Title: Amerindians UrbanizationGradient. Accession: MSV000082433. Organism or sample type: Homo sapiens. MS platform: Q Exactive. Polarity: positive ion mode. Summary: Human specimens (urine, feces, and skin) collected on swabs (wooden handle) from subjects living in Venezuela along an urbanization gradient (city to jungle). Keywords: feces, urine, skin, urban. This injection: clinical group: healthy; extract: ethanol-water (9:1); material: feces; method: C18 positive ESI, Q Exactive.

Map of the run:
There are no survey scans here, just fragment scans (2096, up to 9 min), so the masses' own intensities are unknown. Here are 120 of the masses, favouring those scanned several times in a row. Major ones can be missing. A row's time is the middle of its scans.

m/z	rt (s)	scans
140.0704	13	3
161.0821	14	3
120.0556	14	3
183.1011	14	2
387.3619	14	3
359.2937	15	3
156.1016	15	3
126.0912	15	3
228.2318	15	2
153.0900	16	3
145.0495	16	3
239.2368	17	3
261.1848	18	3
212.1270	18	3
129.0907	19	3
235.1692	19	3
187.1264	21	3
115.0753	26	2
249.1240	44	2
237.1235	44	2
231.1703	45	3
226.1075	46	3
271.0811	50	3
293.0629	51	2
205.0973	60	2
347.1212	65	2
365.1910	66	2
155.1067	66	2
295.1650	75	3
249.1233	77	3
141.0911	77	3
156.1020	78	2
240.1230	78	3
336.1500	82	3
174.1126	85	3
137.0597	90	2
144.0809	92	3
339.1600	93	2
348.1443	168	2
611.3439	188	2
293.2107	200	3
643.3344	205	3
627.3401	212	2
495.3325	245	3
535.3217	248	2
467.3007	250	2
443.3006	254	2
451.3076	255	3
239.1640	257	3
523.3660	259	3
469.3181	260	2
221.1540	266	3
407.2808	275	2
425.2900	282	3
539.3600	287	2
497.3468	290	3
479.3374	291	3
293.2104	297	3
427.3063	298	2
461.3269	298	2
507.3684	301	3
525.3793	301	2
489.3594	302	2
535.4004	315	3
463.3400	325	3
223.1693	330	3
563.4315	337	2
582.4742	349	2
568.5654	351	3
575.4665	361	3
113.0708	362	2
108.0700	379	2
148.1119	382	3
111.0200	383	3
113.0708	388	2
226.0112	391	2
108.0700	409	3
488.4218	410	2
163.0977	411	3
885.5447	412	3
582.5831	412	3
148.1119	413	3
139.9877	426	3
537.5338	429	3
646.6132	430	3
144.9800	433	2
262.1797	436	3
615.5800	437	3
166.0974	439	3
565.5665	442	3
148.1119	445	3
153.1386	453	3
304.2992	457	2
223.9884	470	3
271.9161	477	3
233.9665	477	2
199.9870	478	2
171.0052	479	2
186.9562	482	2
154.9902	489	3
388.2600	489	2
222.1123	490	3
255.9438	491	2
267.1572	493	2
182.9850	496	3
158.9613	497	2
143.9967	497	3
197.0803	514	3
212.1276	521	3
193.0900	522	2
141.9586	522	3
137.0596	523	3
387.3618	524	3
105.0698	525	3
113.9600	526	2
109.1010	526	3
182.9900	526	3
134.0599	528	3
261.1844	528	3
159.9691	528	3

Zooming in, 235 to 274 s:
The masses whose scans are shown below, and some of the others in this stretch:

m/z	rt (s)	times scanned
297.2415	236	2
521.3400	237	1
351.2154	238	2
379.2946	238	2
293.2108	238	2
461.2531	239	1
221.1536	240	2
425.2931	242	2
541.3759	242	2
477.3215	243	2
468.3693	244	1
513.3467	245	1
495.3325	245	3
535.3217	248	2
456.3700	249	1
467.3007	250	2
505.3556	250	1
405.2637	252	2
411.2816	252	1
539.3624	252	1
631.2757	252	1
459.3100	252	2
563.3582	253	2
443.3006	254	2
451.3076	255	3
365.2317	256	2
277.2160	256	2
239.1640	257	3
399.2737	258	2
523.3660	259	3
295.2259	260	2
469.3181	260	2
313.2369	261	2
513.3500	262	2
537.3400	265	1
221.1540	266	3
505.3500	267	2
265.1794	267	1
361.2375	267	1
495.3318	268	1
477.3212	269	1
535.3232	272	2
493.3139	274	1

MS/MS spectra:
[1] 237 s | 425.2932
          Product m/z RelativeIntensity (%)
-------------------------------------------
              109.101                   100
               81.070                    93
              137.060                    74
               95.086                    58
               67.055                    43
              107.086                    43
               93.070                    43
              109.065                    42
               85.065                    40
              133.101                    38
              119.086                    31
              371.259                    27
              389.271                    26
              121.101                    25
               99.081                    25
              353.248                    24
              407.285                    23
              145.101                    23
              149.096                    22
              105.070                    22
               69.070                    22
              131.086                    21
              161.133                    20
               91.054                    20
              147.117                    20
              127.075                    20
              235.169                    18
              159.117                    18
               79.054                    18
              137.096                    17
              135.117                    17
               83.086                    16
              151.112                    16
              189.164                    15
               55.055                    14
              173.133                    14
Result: Precursor loses H2O to 407.285, 2 H2O to 389.271. By mass alone: 173.133 C13H17+, 161.133 C12H17+, 159.117 C12H15+, 147.117 C11H15+, 145.101 C11H13+, 135.117 C10H15+, 133.101 C10H13+, 131.086 C10H11+, 119.086 C9H11+, 109.101 C8H13+, 107.086 C8H11+, 105.070 C8H9+, 95.086 C7H11+, 93.070 C7H9+, 91.054 C7H7+, 83.086 C6H11+, 81.070 C6H9+, 79.054 C6H7+, 69.070 C5H9+, 67.055 C5H7+, 55.055 C4H7+. Often a marker: 91.054 (benzyl or tropylium); isomers are possible. Tentative formulas, best first: C21H45O6S+, score 0.09. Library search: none.

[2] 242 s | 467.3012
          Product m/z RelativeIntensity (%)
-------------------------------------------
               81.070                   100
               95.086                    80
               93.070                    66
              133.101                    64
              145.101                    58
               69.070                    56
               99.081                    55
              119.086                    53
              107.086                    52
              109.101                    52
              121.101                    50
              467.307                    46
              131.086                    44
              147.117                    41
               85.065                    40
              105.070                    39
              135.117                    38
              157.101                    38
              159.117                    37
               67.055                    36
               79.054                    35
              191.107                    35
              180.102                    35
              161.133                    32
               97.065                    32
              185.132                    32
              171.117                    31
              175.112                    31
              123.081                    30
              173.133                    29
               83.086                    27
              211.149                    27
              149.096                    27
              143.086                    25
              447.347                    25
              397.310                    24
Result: Ion formula probably C26H43O7+.
Peaks: m/z 67.055 C5H7+; m/z 69.070 C5H9+; m/z 79.054 C6H7+; m/z 81.070 C6H9+; m/z 83.086 C6H11+; m/z 85.065 C5H9O+; m/z 93.070 C7H9+; m/z 95.086 C7H11+; m/z 97.065 C6H9O+; m/z 99.081 C6H11O+; m/z 105.070 C8H9+; m/z 107.086 C8H11+; m/z 109.101 C8H13+; m/z 119.086 C9H11+; m/z 123.081 C8H11O+; m/z 131.086 C10H11+; m/z 133.101 C10H13+; m/z 135.117 C10H15+; m/z 143.086 C11H11+; m/z 145.101 C11H13+; m/z 147.117 C11H15+; m/z 149.096 C10H13O+; m/z 157.101 C12H13+; m/z 159.117 C12H15+; m/z 161.133 C12H17+; m/z 171.117 C13H15+; m/z 173.133 C13H17+; m/z 175.112 C12H15O+; m/z 185.132 C14H17+; m/z 191.107 C12H15O2+; m/z 211.149 C16H19+

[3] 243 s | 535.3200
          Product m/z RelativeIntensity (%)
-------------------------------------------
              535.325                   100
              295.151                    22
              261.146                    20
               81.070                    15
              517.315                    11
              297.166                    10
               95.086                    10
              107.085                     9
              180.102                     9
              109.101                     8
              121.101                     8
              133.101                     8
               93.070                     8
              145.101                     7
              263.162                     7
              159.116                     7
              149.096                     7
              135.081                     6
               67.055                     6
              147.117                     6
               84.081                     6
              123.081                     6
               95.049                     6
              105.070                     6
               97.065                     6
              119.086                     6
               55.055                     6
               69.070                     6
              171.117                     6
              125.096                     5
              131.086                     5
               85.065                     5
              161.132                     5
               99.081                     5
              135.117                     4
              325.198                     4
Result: By mass alone: 171.117 C13H15+, 161.132 C12H17+, 159.116 C12H15+, 147.117 C11H15+, 145.101 C11H13+, 135.117 C10H15+, 133.101 C10H13+, 131.086 C10H11+, 119.086 C9H11+, 109.101 C8H13+, 107.085 C8H11+, 105.070 C8H9+, 95.086 C7H11+, 93.070 C7H9+, 84.081 C5H10N+, 81.070 C6H9+, 69.070 C5H9+, 67.055 C5H7+, 55.055 C4H7+. Often a marker: 84.081 (lysine or pipecolate immonium); isomers are possible. Formula: undetermined. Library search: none.

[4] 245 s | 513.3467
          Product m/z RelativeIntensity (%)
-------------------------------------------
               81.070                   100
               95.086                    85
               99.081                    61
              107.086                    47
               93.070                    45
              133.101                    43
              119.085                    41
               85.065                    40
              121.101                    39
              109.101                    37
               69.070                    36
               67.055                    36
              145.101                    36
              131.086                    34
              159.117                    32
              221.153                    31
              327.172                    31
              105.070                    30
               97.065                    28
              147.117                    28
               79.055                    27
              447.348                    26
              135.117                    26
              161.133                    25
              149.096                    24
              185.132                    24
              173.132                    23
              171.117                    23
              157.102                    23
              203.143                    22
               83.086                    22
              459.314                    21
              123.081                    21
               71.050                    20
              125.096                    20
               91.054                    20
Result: Precursor loses 3 H2O to 459.314. By mass alone: 173.132 C13H17+, 171.117 C13H15+, 161.133 C12H17+, 159.117 C12H15+, 157.102 C12H13+, 147.117 C11H15+, 145.101 C11H13+, 135.117 C10H15+, 133.101 C10H13+, 131.086 C10H11+, 119.085 C9H11+, 109.101 C8H13+, 107.086 C8H11+, 105.070 C8H9+, 95.086 C7H11+, 93.070 C7H9+, 91.054 C7H7+, 83.086 C6H11+, 81.070 C6H9+, 79.055 C6H7+, 69.070 C5H9+, 67.055 C5H7+. Often a marker: 91.054 (benzyl or tropylium); isomers are possible. Tentative formulas, best first: C34H45N2O2+, score 0.13. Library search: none.

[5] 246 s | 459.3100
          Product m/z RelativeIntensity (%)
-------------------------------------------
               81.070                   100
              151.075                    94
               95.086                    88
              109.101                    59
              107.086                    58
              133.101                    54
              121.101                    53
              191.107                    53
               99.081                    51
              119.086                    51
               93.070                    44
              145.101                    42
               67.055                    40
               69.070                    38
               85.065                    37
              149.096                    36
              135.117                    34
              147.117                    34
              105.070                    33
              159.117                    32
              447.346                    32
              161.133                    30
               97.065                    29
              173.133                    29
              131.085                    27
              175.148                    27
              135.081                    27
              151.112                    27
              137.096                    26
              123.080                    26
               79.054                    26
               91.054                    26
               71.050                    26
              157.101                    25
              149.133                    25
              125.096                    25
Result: Ion formula probably C28H43O5+.
Peaks: m/z 67.055 C5H7+; m/z 69.070 C5H9+; m/z 71.050 C4H7O+; m/z 79.054 C6H7+; m/z 81.070 C6H9+; m/z 85.065 C5H9O+; m/z 91.054 C7H7+; m/z 93.070 C7H9+; m/z 95.086 C7H11+; m/z 97.065 C6H9O+; m/z 99.081 C6H11O+; m/z 105.070 C8H9+; m/z 107.086 C8H11+; m/z 109.101 C8H13+; m/z 119.086 C9H11+; m/z 123.080 C8H11O+; m/z 125.096 C8H13O+; m/z 131.085 C10H11+; m/z 133.101 C10H13+; m/z 135.081 C9H11O+; m/z 135.117 C10H15+; m/z 137.096 C9H13O+; m/z 145.101 C11H13+; m/z 147.117 C11H15+; m/z 149.096 C10H13O+; m/z 149.133 C11H17+; m/z 151.075 C9H11O2+; m/z 151.112 C10H15O+; m/z 157.101 C12H13+; m/z 159.117 C12H15+; m/z 161.133 C12H17+; m/z 173.133 C13H17+; m/z 175.148 C13H19+; m/z 191.107 C12H15O2+
Chance of each structure for C28H42O5 [M+H]+: Sominone, CC1=C(CO)C(=O)OC(C(C)C2CCC3C4CC=C5CC(O)CC(O)C5(C)C4CCC23C)C1 (0.15); not listed (0.85)

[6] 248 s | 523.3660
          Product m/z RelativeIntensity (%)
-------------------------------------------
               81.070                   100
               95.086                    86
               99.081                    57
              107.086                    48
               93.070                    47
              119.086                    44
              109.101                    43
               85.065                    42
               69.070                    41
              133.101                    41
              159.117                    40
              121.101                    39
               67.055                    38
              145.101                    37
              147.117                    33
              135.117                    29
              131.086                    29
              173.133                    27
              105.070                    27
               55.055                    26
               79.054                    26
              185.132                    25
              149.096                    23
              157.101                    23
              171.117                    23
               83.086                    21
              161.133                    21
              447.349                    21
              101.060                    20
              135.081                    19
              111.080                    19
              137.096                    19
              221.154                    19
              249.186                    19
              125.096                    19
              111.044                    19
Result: By mass alone: 173.133 C13H17+, 171.117 C13H15+, 161.133 C12H17+, 159.117 C12H15+, 157.101 C12H13+, 147.117 C11H15+, 145.101 C11H13+, 135.117 C10H15+, 133.101 C10H13+, 131.086 C10H11+, 119.086 C9H11+, 109.101 C8H13+, 107.086 C8H11+, 105.070 C8H9+, 95.086 C7H11+, 93.070 C7H9+, 83.086 C6H11+, 81.070 C6H9+, 79.054 C6H7+, 69.070 C5H9+, 67.055 C5H7+, 55.055 C4H7+. Tentative formulas, best first: C30H51O7+, score 0.18. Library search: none.

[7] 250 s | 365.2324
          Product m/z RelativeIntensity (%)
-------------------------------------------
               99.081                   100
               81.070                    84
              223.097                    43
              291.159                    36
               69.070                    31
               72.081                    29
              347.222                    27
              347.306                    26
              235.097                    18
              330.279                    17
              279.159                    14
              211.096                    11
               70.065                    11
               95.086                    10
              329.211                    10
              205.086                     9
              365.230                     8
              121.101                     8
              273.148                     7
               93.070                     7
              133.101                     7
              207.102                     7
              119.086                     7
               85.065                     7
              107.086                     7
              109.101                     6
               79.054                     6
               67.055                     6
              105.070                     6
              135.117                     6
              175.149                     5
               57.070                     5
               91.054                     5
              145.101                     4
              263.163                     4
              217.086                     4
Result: Precursor loses H2O to 347.222. By mass alone: 135.117 C10H15+, 133.101 C10H13+, 119.086 C9H11+, 109.101 C8H13+, 107.086 C8H11+, 105.070 C8H9+, 95.086 C7H11+, 93.070 C7H9+, 81.070 C6H9+, 79.054 C6H7+, 72.081 C4H10N+, 70.065 C4H8N+, 69.070 C5H9+, 67.055 C5H7+, 57.070 C4H9+. Tentative formulas, best first: C22H29N4O+, score 0.33. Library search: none.

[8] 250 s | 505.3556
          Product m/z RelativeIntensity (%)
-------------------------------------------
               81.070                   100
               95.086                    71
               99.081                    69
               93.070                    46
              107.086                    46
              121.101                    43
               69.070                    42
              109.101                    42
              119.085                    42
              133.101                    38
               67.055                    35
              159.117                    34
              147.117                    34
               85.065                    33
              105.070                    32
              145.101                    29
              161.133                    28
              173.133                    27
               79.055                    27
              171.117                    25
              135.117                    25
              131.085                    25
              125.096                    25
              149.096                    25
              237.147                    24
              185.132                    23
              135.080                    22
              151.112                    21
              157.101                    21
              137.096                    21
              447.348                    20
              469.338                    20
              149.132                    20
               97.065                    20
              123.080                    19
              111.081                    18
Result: Ion formula probably C30H49O6+. A better scan would help confirm this.
Peaks: m/z 67.055 C5H7+; m/z 69.070 C5H9+; m/z 79.055 C6H7+; m/z 81.070 C6H9+; m/z 85.065 C5H9O+; m/z 93.070 C7H9+; m/z 95.086 C7H11+; m/z 97.065 C6H9O+; m/z 99.081 C6H11O+; m/z 105.070 C8H9+; m/z 107.086 C8H11+; m/z 109.101 C8H13+; m/z 111.081 C7H11O+; m/z 119.085 C9H11+; m/z 123.080 C8H11O+; m/z 125.096 C8H13O+; m/z 131.085 C10H11+; m/z 133.101 C10H13+; m/z 135.080 C9H11O+; m/z 135.117 C10H15+; m/z 137.096 C9H13O+; m/z 145.101 C11H13+; m/z 147.117 C11H15+; m/z 149.096 C10H13O+; m/z 149.132 C11H17+; m/z 151.112 C10H15O+; m/z 157.101 C12H13+; m/z 159.117 C12H15+; m/z 161.133 C12H17+; m/z 171.117 C13H15+; m/z 173.133 C13H17+; m/z 185.132 C14H17+; m/z 237.147 C14H21O3+; m/z 447.348 C28H47O4+ loss of C2H2O2

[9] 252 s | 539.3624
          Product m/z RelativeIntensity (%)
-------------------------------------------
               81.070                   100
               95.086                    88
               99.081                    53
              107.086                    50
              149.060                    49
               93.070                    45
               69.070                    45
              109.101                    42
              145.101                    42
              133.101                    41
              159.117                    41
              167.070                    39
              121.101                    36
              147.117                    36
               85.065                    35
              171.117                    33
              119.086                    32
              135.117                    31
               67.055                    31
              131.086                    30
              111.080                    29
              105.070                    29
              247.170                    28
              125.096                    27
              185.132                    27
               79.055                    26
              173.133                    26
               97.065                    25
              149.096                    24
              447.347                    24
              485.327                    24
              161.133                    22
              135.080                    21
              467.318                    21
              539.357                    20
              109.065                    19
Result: By mass alone: 173.133 C13H17+, 171.117 C13H15+, 161.133 C12H17+, 159.117 C12H15+, 147.117 C11H15+, 145.101 C11H13+, 135.117 C10H15+, 133.101 C10H13+, 131.086 C10H11+, 119.086 C9H11+, 109.101 C8H13+, 107.086 C8H11+, 105.070 C8H9+, 95.086 C7H11+, 93.070 C7H9+, 81.070 C6H9+, 79.055 C6H7+, 69.070 C5H9+, 67.055 C5H7+. Tentative formulas, best first: C36H47N2O2+, score 0.11. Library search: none.

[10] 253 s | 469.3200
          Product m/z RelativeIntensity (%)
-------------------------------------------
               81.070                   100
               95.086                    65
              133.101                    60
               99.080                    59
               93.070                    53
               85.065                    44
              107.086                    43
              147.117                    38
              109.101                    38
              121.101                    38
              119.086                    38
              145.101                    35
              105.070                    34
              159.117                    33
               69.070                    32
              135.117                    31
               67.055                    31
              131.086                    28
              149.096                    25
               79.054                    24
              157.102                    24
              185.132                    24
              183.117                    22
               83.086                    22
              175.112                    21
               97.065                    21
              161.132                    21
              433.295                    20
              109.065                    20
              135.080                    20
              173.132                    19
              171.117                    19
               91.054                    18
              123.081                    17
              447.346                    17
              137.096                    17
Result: By mass alone: 173.132 C13H17+, 171.117 C13H15+, 161.132 C12H17+, 159.117 C12H15+, 157.102 C12H13+, 147.117 C11H15+, 145.101 C11H13+, 135.117 C10H15+, 133.101 C10H13+, 131.086 C10H11+, 119.086 C9H11+, 109.101 C8H13+, 107.086 C8H11+, 105.070 C8H9+, 95.086 C7H11+, 93.070 C7H9+, 91.054 C7H7+, 83.086 C6H11+, 81.070 C6H9+, 79.054 C6H7+, 69.070 C5H9+, 67.055 C5H7+. Often a marker: 91.054 (benzyl or tropylium); isomers are possible. Tentative formulas, best first: C32H41N2O+, score 0.14. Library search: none.

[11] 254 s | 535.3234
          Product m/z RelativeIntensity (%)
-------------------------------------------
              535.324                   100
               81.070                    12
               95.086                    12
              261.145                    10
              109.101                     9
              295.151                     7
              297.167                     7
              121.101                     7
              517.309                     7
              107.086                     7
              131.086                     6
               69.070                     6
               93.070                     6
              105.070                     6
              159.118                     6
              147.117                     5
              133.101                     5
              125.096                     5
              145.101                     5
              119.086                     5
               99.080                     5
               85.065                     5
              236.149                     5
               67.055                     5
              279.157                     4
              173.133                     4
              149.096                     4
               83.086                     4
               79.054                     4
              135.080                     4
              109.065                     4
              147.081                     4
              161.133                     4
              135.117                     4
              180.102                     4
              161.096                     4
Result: Ion formula probably C28H48NaO8+. Another ion of the same compound would help confirm this.
Peaks: m/z 67.055 C5H7+; m/z 69.070 C5H9+; m/z 79.054 C6H7+; m/z 81.070 C6H9+; m/z 83.086 C6H11+; m/z 85.065 C5H9O+; m/z 93.070 C7H9+; m/z 95.086 C7H11+; m/z 99.080 C6H11O+; m/z 105.070 C8H9+; m/z 107.086 C8H11+; m/z 109.065 C7H9O+; m/z 109.101 C8H13+; m/z 119.086 C9H11+; m/z 125.096 C8H13O+; m/z 131.086 C10H11+; m/z 133.101 C10H13+; m/z 135.080 C9H11O+; m/z 135.117 C10H15+; m/z 145.101 C11H13+; m/z 147.081 C10H11O+; m/z 147.117 C11H15+; m/z 149.096 C10H13O+; m/z 159.118 C12H15+; m/z 161.096 C11H13O+; m/z 161.133 C12H17+; m/z 173.133 C13H17+; m/z 261.145 C14H22NaO3+; m/z 279.157 C14H24NaO4+; m/z 295.151 C14H24NaO5+; m/z 297.167 C14H26NaO5+; m/z 535.324 precursor

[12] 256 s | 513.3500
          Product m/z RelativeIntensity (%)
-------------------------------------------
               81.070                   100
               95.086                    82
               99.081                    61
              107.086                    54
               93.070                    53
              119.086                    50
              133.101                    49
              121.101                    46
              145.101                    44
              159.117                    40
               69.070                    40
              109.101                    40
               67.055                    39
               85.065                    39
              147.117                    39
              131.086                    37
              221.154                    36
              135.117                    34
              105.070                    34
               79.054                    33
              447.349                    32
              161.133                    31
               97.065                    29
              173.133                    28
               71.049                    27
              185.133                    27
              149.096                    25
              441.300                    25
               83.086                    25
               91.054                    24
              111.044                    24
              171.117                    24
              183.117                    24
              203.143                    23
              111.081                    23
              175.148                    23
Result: By mass alone: 173.133 C13H17+, 171.117 C13H15+, 161.133 C12H17+, 159.117 C12H15+, 147.117 C11H15+, 145.101 C11H13+, 135.117 C10H15+, 133.101 C10H13+, 131.086 C10H11+, 119.086 C9H11+, 109.101 C8H13+, 107.086 C8H11+, 105.070 C8H9+, 95.086 C7H11+, 93.070 C7H9+, 91.054 C7H7+, 83.086 C6H11+, 81.070 C6H9+, 79.054 C6H7+, 69.070 C5H9+, 67.055 C5H7+. Often a marker: 91.054 (benzyl or tropylium); isomers are possible. Formula: undetermined. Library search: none.

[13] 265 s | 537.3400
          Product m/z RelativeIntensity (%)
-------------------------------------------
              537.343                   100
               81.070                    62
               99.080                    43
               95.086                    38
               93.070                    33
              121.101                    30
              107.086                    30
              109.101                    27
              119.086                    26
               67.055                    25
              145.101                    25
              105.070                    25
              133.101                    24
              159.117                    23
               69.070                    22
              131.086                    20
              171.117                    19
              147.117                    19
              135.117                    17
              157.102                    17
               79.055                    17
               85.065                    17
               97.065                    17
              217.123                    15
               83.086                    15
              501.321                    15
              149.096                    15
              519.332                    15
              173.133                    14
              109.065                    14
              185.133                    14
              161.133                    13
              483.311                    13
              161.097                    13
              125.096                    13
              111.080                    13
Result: Level 3: related to the [M+H]+ ion of Ecdysterone, CC(C)(O)CCC(O)C(C)(O)C1CCC2(O)C3=CC(=O)C4CC(O)C(O)CC4(C)C3CCC12C, with +C3H4O (+56.0262 Da). 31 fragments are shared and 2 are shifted. That gives C30H48O8 ([M+H]+). The link is tentative.
Peaks: m/z 67.055 C5H7+; m/z 69.070 C5H9+; m/z 79.055 C6H7+; m/z 81.070 C6H9+; m/z 93.070 C7H9+; m/z 95.086 C7H11+; m/z 97.065 C6H9O+; m/z 99.080 C6H11O+; m/z 105.070 C8H9+; m/z 107.086 C8H11+; m/z 109.065 C7H9O+; m/z 109.101 C8H13+; m/z 111.080 C7H11O+; m/z 119.086 C9H11+; m/z 125.096 C8H13O+; m/z 131.086 C10H11+; m/z 133.101 C10H13+; m/z 135.117 C10H15+; m/z 145.101 C11H13+; m/z 147.117 C11H15+; m/z 149.096 C10H13O+; m/z 157.102 C12H13+; m/z 159.117 C12H15+; m/z 161.097 C11H13O+; m/z 171.117 C13H15+; m/z 173.133 C13H17+; m/z 217.123 C14H17O2+; m/z 537.343 precursor

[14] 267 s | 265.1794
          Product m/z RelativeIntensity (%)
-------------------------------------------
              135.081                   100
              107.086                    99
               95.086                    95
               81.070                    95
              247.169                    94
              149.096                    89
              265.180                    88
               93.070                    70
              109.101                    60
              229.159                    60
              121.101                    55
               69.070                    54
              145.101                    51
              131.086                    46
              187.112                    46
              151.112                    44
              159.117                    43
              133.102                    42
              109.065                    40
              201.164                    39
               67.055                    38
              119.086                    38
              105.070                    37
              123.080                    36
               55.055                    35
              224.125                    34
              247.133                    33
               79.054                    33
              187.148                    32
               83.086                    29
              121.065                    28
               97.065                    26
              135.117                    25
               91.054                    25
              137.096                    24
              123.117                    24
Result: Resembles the [M+H-2H2O]+ spectrum of FA 18:2;O3 (m/z 293.2111); the precursor differs by -C2H4. 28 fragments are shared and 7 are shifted. That gives C16H25O3+. Treat the relationship as a lead only.
Peaks: m/z 55.055 C4H7+; m/z 67.055 C5H7+ loss of C11H18O3; m/z 69.070 C5H9+ loss of C11H16O3; m/z 79.054 C6H7+ loss of C10H18O3; m/z 81.070 C6H9+ loss of C10H16O3; m/z 83.086 C6H11+ loss of C10H14O3; m/z 91.054 C7H7+ loss of C9H18O3; m/z 93.070 C7H9+ loss of C9H16O3; m/z 95.086 C7H11+ loss of C9H14O3; m/z 97.065 C6H9O+ loss of C10H16O2; m/z 105.070 C8H9+ loss of C8H16O3; m/z 107.086 C8H11+ loss of C8H14O3; m/z 109.065 C7H9O+ loss of C9H16O2; m/z 109.101 C8H13+ loss of C8H12O3; m/z 119.086 C9H11+ loss of C7H14O3; m/z 121.065 C8H9O+ loss of C8H16O2; m/z 123.080 C8H11O+ loss of C8H14O2; m/z 123.117 C9H15+ loss of C7H10O3; m/z 131.086 C10H11+ loss of C6H14O3; m/z 133.102 C10H13+ loss of C6H12O3; m/z 135.081 C9H11O+ loss of C7H14O2; m/z 135.117 C10H15+ loss of C6H10O3; m/z 137.096 C9H13O+ loss of C7H12O2; m/z 145.101 C11H13+ loss of C5H12O3; m/z 149.096 C10H13O+ loss of C6H12O2; m/z 151.112 C10H15O+ loss of C6H10O2; m/z 159.117 C12H15+ loss of C4H10O3; m/z 201.164 C15H21+ loss of CH2O2 + H2O; m/z 229.159 C16H21O+ loss of 2 H2O; m/z 247.169 C16H23O2+ loss of H2O; m/z 265.180 precursor

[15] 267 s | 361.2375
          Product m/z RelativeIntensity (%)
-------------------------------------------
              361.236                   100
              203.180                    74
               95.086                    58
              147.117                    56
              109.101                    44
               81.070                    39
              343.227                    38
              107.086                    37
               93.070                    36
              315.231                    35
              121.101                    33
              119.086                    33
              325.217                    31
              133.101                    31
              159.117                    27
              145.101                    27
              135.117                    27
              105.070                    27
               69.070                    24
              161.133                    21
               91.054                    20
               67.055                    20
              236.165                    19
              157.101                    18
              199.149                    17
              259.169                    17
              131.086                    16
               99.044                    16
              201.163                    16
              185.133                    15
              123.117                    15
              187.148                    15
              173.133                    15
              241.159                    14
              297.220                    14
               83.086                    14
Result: The ion is C22H33O4+.
Peaks: m/z 67.055 C5H7+; m/z 69.070 C5H9+; m/z 81.070 C6H9+; m/z 83.086 C6H11+; m/z 91.054 C7H7+; m/z 93.070 C7H9+; m/z 95.086 C7H11+; m/z 99.044 C5H7O2+; m/z 105.070 C8H9+; m/z 107.086 C8H11+; m/z 109.101 C8H13+; m/z 119.086 C9H11+; m/z 123.117 C9H15+; m/z 131.086 C10H11+; m/z 133.101 C10H13+; m/z 135.117 C10H15+; m/z 145.101 C11H13+; m/z 147.117 C11H15+; m/z 157.101 C12H13+; m/z 159.117 C12H15+; m/z 161.133 C12H17+; m/z 173.133 C13H17+ loss of C9H16O4; m/z 185.133 C14H17+ loss of C8H16O4; m/z 187.148 C14H19+ loss of C8H14O4; m/z 199.149 C15H19+ loss of C7H14O4; m/z 201.163 C15H21+ loss of C7H12O4; m/z 203.180 C15H23+ loss of C7H10O4; m/z 241.159 C17H21O+ loss of C5H12O3; m/z 259.169 C17H23O2+ loss of C5H10O2; m/z 297.220 C21H29O+ loss of CH2O2 + H2O; m/z 315.231 C21H31O2+ loss of CH2O2; m/z 325.217 C22H29O2+ loss of 2 H2O; m/z 343.227 C22H31O3+ loss of H2O; m/z 361.236 precursor

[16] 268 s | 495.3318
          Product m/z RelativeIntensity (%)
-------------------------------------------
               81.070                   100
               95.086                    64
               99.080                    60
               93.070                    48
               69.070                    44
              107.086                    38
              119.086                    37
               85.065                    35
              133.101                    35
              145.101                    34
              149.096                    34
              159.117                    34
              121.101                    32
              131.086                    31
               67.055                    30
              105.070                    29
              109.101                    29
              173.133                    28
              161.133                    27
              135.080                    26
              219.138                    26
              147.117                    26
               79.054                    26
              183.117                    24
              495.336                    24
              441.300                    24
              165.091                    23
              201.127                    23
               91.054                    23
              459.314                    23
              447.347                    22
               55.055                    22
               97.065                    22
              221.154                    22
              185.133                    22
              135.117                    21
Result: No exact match. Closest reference: Ecdysterone, CC(C)(O)CCC(O)C(C)(O)C1CCC2(O)C3=CC(=O)C4CC(O)C(O)CC4(C)C3CCC12C ([M+H]+ 481.3160), shifted by +14.0157 (+CH2). (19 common, 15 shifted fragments) That gives C28H46O7 ([M+H]+). The scaffold is a hypothesis.
Peaks: m/z 55.055 C4H7+; m/z 67.055 C5H7+; m/z 69.070 C5H9+; m/z 79.054 C6H7+; m/z 81.070 C6H9+; m/z 91.054 C7H7+; m/z 93.070 C7H9+; m/z 95.086 C7H11+; m/z 97.065 C6H9O+; m/z 99.080 C6H11O+; m/z 105.070 C8H9+; m/z 107.086 C8H11+; m/z 109.101 C8H13+; m/z 119.086 C9H11+; m/z 131.086 C10H11+; m/z 133.101 C10H13+; m/z 135.080 C9H11O+; m/z 135.117 C10H15+; m/z 145.101 C11H13+; m/z 147.117 C11H15+; m/z 149.096 C10H13O+; m/z 159.117 C12H15+; m/z 161.133 C12H17+; m/z 173.133 C13H17+; m/z 183.117 C14H15+; m/z 185.133 C14H17+; m/z 201.127 C14H17O+; m/z 495.336 precursor

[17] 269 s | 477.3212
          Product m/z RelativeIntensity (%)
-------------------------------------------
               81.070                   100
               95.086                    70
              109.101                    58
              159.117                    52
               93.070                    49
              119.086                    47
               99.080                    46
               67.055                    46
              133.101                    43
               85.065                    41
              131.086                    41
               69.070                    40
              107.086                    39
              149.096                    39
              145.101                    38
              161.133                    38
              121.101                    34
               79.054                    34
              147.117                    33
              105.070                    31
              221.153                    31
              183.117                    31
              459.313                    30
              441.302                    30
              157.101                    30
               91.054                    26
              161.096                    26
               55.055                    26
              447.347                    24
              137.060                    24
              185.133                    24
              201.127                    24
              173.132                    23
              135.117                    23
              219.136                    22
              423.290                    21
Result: Appears at about the same time as scan 16, and the two masses fit one molecule, C28H46O7, as [M+H]+ there and [M+H-H2O]+ here. That would make the ion C28H45O6+.
Peaks: m/z 55.055 C4H7+; m/z 67.055 C5H7+; m/z 69.070 C5H9+; m/z 79.054 C6H7+; m/z 81.070 C6H9+; m/z 85.065 C5H9O+; m/z 91.054 C7H7+; m/z 93.070 C7H9+; m/z 95.086 C7H11+; m/z 99.080 C6H11O+; m/z 105.070 C8H9+; m/z 107.086 C8H11+; m/z 109.101 C8H13+; m/z 119.086 C9H11+; m/z 131.086 C10H11+; m/z 133.101 C10H13+; m/z 135.117 C10H15+; m/z 137.060 C8H9O2+; m/z 145.101 C11H13+; m/z 147.117 C11H15+; m/z 149.096 C10H13O+; m/z 157.101 C12H13+; m/z 159.117 C12H15+; m/z 161.096 C11H13O+; m/z 161.133 C12H17+; m/z 173.132 C13H17+; m/z 183.117 C14H15+; m/z 185.133 C14H17+; m/z 201.127 C14H17O+; m/z 221.153 C14H21O2+; m/z 423.290 C28H39O3+ loss of 3 H2O; m/z 441.302 C28H41O4+ loss of 2 H2O; m/z 459.313 C28H43O5+ loss of H2O

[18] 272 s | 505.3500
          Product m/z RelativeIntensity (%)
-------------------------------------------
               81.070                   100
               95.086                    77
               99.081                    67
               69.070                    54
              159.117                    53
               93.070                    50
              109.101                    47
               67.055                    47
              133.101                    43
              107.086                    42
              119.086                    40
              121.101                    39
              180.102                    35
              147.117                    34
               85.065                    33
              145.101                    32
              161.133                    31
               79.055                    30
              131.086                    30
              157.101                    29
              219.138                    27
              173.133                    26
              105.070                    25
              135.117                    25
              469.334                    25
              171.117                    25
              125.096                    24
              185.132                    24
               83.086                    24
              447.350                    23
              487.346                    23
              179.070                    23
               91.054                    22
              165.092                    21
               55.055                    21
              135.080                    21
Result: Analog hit: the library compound | CC(C(O)C=CC(C)(C)O)C1CCC2(C)C3C(=O)C=C4C(CCC(O)C4(C)C)C3(C)CCC12C | [M+H]+ | delta +31.9898 | +O2. 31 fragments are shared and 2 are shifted. So [M+H]+ of C30H48O6. Treat the relationship as a lead only.
Peaks: m/z 55.055 C4H7+; m/z 67.055 C5H7+; m/z 69.070 C5H9+; m/z 79.055 C6H7+; m/z 81.070 C6H9+; m/z 83.086 C6H11+; m/z 91.054 C7H7+; m/z 93.070 C7H9+; m/z 95.086 C7H11+; m/z 105.070 C8H9+; m/z 107.086 C8H11+; m/z 109.101 C8H13+; m/z 119.086 C9H11+; m/z 131.086 C10H11+; m/z 133.101 C10H13+; m/z 135.080 C9H11O+; m/z 135.117 C10H15+; m/z 145.101 C11H13+; m/z 147.117 C11H15+; m/z 157.101 C12H13+; m/z 159.117 C12H15+; m/z 161.133 C12H17+; m/z 165.092 C10H13O2+; m/z 171.117 C13H15+; m/z 173.133 C13H17+; m/z 179.070 C10H11O3+; m/z 185.132 C14H17+; m/z 219.138 C14H19O2+

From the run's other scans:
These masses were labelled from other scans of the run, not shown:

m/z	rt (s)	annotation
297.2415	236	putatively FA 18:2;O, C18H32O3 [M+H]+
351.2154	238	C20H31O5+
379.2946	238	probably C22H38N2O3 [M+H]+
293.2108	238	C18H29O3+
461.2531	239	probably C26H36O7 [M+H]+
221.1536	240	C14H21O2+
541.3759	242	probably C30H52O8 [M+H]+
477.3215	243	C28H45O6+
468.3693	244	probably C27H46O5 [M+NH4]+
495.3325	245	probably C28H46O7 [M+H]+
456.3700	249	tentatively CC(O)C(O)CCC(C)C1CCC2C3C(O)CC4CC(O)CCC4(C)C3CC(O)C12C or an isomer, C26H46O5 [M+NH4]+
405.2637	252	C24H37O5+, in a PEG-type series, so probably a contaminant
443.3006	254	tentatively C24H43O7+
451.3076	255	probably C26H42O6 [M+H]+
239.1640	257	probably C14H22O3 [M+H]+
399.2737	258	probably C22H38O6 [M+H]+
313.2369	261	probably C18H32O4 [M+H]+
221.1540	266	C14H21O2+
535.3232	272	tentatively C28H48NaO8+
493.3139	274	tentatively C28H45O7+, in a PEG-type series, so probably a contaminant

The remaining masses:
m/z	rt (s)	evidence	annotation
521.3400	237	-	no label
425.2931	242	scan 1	no label
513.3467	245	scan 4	no label
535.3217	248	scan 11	tentatively C28H48NaO8+
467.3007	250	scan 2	tentatively C26H43O7+
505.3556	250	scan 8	tentatively C30H49O6+
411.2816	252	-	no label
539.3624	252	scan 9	no label
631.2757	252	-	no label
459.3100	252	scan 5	tentatively C28H43O5+
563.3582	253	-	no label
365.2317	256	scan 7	no label
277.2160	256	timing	probably [M+H-2H2O]+ of the molecule that gives 313.2369 (C18H32O4)
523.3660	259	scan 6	no label
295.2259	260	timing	probably [M+H-H2O]+ of the molecule that gives 313.2369 (C18H32O4)
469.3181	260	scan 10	no label
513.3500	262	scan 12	no label
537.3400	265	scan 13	probably C30H48O8 [M+H]+, in a PEG-type series, so probably a contaminant
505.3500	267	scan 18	probably C30H48O6 [M+H]+
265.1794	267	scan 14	C16H25O3+
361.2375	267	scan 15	C22H33O4+, in a PEG-type series, so probably a contaminant
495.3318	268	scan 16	probably C28H46O7 [M+H]+
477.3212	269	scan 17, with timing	probably [M+H-H2O]+ of the molecule that gives 495.3318 (C28H46O7)

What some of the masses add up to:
- At 261 s, 3 masses probably come from one molecule, C18H32O4: 313.2369 [M+H]+, 295.2259 [M+H-H2O]+ and 277.2160 [M+H-2H2O]+.
- At 268 s, 2 masses probably come from one molecule, C28H46O7: 495.3318 [M+H]+ and 477.3212 [M+H-H2O]+.